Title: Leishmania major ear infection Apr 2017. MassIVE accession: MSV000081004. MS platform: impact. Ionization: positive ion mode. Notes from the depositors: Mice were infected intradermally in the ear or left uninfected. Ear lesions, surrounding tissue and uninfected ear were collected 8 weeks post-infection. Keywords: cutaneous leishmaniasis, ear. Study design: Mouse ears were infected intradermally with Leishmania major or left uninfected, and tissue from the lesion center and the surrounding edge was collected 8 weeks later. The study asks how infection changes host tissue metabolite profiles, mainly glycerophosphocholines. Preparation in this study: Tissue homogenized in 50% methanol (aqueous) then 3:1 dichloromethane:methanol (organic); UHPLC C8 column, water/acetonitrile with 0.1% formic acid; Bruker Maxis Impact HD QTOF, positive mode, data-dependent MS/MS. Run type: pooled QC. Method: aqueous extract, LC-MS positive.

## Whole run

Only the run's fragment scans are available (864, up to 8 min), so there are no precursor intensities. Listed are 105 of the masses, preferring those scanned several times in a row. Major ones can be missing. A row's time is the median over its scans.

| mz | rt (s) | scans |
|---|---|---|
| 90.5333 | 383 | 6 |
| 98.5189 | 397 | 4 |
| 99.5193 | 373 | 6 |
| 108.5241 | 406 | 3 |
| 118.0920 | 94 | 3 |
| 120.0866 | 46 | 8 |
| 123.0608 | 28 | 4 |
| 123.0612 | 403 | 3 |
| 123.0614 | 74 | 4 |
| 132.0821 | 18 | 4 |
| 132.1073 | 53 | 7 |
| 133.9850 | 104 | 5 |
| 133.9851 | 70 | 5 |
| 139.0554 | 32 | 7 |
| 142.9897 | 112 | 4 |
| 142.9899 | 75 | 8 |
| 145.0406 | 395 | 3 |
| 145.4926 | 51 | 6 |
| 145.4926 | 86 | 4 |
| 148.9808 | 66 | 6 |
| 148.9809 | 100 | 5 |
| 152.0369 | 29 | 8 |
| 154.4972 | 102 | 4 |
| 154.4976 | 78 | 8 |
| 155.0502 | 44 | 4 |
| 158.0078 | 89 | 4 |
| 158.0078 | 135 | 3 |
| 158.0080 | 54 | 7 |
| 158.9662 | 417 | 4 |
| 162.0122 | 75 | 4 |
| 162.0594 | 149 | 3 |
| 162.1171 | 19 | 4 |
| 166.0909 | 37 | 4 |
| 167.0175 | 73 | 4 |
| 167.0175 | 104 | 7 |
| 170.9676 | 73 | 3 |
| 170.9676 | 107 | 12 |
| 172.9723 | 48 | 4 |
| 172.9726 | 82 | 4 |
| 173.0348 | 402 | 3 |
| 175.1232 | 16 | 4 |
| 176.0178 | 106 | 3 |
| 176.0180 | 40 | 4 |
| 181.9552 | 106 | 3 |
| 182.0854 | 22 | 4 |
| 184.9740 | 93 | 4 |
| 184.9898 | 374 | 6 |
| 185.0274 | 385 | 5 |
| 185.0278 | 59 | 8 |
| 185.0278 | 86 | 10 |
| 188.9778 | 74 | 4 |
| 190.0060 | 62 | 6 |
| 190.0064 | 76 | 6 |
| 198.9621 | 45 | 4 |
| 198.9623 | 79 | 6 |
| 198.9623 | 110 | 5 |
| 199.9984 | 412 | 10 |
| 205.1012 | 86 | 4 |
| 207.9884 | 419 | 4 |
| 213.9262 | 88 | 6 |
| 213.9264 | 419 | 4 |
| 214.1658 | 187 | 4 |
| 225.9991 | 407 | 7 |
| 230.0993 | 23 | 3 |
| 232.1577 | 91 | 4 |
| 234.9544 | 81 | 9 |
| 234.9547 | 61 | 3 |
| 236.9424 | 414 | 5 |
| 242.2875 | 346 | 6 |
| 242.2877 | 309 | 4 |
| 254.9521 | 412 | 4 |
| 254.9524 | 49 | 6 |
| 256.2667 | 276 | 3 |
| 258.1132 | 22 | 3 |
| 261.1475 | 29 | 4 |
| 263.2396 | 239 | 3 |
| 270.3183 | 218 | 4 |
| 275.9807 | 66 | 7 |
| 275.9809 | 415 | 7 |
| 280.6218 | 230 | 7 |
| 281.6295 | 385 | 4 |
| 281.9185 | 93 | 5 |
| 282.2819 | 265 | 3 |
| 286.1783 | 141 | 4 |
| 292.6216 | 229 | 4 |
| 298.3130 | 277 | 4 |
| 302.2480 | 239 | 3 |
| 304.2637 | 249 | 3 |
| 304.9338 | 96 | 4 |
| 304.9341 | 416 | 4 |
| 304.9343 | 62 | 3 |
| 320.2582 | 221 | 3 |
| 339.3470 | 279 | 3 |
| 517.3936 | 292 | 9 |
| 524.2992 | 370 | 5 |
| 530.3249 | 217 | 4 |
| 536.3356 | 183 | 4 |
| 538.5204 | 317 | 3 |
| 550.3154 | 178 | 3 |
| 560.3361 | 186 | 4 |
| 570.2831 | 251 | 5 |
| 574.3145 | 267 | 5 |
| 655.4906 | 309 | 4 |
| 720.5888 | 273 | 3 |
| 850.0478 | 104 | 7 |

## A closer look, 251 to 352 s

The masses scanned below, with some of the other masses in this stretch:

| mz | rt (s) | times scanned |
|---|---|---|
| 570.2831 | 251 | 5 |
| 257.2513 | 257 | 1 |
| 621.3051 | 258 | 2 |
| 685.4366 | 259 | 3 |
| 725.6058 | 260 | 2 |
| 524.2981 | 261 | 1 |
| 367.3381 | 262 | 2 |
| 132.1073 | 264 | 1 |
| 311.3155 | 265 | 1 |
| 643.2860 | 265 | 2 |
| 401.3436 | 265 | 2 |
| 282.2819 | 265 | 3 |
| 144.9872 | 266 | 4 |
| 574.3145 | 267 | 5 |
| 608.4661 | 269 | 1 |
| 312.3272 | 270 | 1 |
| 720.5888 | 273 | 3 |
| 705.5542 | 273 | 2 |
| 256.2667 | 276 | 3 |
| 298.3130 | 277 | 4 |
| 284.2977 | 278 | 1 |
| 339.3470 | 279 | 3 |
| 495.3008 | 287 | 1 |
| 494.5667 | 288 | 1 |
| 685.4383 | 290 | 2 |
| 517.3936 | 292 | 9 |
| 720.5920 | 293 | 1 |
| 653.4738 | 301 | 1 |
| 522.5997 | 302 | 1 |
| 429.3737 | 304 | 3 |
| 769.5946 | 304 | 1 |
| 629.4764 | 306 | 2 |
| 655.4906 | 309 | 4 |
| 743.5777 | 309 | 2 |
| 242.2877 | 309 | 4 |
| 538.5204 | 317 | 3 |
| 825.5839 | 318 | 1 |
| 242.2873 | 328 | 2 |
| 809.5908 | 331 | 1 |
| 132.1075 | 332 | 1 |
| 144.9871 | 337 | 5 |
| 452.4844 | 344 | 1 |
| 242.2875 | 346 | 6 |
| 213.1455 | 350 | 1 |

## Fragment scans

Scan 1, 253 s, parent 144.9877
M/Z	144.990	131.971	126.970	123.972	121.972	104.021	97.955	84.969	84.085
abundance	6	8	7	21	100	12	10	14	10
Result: Likely inorganic or metal-containing ion.

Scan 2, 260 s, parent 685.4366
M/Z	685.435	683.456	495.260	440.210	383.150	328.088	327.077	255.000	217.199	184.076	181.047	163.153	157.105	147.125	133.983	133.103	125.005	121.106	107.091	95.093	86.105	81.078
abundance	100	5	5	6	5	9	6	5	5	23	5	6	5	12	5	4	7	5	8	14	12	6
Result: Not annotated.

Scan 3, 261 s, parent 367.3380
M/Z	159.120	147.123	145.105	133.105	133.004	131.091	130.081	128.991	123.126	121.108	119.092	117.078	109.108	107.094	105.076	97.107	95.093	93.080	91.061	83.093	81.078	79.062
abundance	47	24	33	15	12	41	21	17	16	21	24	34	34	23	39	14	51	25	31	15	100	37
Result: No annotation.

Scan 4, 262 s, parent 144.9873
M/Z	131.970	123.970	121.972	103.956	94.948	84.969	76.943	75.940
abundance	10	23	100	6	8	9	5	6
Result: Likely inorganic or metal-containing ion.

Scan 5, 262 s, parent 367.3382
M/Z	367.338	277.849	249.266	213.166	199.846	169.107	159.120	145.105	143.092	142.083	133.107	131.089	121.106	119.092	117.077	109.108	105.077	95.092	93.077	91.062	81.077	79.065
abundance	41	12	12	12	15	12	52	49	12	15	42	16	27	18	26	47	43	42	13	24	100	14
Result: Unassigned.

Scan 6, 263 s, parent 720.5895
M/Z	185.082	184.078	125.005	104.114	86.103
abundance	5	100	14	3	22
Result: Probably PC O-32:0, C40H82NO7P, as [M+H]+.
Annotated peaks:
  184.078 C12H10NO+

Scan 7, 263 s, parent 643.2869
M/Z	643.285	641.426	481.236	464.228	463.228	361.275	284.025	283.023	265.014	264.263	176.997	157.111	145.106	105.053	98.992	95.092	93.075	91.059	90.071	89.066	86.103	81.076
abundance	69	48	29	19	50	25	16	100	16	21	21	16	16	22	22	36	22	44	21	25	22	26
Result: Best ion formula, uncertain: C29H49NaO12P+. Another ion of the same compound would help confirm this.

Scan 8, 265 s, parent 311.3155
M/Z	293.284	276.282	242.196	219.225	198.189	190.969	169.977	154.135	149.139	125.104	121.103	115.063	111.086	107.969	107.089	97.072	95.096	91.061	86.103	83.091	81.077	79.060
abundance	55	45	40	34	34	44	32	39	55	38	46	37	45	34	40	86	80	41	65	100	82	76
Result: Unknown.

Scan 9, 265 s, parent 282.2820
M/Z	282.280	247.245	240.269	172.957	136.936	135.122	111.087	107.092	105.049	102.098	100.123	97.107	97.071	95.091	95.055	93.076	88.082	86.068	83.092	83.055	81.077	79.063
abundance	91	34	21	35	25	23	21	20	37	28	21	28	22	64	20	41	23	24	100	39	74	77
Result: Mass differences fit H2O + NH3 to 247.245.

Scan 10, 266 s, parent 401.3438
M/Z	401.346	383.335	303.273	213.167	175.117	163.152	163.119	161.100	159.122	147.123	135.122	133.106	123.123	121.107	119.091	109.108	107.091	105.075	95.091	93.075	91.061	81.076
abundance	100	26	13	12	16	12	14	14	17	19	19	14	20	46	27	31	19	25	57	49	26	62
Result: Best ion formula, uncertain: C27H45O2+. This scan alone may not settle the call. Much of the strong signal is not assigned to this ion.

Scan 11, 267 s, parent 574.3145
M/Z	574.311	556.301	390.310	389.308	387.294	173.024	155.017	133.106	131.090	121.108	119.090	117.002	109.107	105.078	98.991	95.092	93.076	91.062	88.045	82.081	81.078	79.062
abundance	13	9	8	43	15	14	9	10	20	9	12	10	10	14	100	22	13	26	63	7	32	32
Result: Best ion formula, uncertain: C28H49NO9P+.

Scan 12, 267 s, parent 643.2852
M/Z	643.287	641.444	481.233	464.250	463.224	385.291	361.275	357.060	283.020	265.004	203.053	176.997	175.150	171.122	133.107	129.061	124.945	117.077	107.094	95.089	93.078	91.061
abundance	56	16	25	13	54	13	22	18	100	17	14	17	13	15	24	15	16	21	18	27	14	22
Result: A weak lead: LPI 20:4, C29H49O12P, [M+Na]+. Another ion of the same compound would help confirm this.
Annotated peaks:
  175.150 C13H19+
  203.053 C6H12NaO6+
  463.224 C23H37NaO6P+
  643.287 C29H49NaO12P+ precursor

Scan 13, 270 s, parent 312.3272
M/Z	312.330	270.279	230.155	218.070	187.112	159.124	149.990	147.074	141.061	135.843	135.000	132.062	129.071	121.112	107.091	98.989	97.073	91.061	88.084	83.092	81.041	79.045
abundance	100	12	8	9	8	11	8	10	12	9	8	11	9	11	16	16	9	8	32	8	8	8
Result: Unknown.

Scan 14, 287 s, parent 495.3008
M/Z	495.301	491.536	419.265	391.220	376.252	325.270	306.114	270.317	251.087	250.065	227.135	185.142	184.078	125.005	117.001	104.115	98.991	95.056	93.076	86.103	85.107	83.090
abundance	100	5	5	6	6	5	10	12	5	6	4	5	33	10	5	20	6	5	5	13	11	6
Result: Best ion formula, uncertain: C29H45NaO3P+. Another ion of the same compound would help confirm this.

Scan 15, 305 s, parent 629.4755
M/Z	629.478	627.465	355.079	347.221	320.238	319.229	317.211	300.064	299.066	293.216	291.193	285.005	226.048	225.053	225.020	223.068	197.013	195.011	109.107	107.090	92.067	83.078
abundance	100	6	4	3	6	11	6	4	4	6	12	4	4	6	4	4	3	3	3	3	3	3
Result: No annotation.

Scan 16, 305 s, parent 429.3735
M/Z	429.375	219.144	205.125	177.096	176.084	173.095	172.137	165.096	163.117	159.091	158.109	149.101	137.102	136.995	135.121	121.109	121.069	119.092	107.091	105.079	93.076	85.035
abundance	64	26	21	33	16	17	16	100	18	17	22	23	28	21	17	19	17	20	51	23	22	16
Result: Best ion formula, uncertain: C29H49O2+. Much of the strong signal is not assigned to this ion.

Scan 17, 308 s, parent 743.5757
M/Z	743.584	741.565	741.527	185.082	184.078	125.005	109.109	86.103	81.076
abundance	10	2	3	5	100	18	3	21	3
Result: A weak lead: PC O-34:3, C42H80NO7P, [M+H]+. The selected precursor is its M+1 isotope peak.

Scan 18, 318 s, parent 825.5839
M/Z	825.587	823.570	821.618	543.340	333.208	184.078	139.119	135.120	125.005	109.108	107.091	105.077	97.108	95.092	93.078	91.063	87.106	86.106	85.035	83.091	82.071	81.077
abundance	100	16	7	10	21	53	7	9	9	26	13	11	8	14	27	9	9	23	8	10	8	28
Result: Unknown.

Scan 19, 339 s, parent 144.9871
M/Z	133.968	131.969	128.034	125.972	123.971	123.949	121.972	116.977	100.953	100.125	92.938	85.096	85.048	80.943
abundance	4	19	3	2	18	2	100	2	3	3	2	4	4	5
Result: Likely inorganic or metal-containing ion.

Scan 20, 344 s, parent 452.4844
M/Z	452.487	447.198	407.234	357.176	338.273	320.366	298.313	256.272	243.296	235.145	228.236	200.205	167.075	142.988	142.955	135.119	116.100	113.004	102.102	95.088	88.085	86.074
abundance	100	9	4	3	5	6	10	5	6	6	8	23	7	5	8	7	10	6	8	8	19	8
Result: Best ion formula, uncertain: C30H62NO+. This scan alone may not settle the call.

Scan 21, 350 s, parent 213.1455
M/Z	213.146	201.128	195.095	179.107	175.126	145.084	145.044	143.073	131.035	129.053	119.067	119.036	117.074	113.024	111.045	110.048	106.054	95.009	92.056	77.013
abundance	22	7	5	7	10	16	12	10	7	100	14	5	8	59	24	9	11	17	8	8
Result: Mass differences fit C5H8 to 145.084.

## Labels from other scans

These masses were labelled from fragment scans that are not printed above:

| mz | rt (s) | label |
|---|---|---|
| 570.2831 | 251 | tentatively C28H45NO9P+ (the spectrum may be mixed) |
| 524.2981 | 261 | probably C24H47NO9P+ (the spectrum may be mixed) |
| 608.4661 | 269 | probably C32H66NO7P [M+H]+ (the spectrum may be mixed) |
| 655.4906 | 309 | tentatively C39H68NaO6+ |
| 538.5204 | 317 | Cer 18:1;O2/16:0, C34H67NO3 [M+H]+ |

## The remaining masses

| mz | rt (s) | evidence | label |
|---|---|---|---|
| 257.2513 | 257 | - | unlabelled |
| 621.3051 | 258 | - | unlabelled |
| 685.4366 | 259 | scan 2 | unlabelled |
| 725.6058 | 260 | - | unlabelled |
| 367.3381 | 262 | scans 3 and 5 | unlabelled |
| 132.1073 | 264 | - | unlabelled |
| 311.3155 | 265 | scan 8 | unlabelled |
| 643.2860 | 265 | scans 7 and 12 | tentatively LPI 20:4, C29H49O12P [M+Na]+ |
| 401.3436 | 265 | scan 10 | tentatively C27H45O2+ (the spectrum may be mixed) |
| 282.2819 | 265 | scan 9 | unlabelled |
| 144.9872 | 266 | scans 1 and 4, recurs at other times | probably an inorganic or metal-containing ion (perhaps background, or a peak's tail) |
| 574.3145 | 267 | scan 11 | tentatively C28H49NO9P+ |
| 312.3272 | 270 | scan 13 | unlabelled |
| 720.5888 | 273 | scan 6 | likely PC O-32:0, C40H82NO7P [M+H]+ |
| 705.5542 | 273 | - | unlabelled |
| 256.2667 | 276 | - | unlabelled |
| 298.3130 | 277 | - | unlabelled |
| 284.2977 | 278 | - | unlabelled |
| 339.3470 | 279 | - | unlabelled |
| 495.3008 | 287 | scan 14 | tentatively C29H45NaO3P+ |
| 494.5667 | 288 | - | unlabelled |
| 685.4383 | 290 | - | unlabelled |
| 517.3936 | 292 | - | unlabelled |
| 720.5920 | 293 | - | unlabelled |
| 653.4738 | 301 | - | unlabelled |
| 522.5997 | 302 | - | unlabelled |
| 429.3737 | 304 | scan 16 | tentatively C29H49O2+ (the spectrum may be mixed) |
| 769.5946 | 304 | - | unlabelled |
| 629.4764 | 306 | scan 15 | unlabelled |
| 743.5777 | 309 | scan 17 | perhaps an isotope peak of C42H81NO7P+ |
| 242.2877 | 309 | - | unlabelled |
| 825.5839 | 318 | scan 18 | unlabelled |
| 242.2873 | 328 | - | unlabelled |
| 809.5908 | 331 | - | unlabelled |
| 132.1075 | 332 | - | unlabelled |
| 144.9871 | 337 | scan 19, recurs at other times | probably an inorganic or metal-containing ion (perhaps background, or a peak's tail) |
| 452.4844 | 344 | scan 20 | tentatively C30H62NO+ |
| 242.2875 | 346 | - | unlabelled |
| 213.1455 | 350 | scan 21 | unlabelled |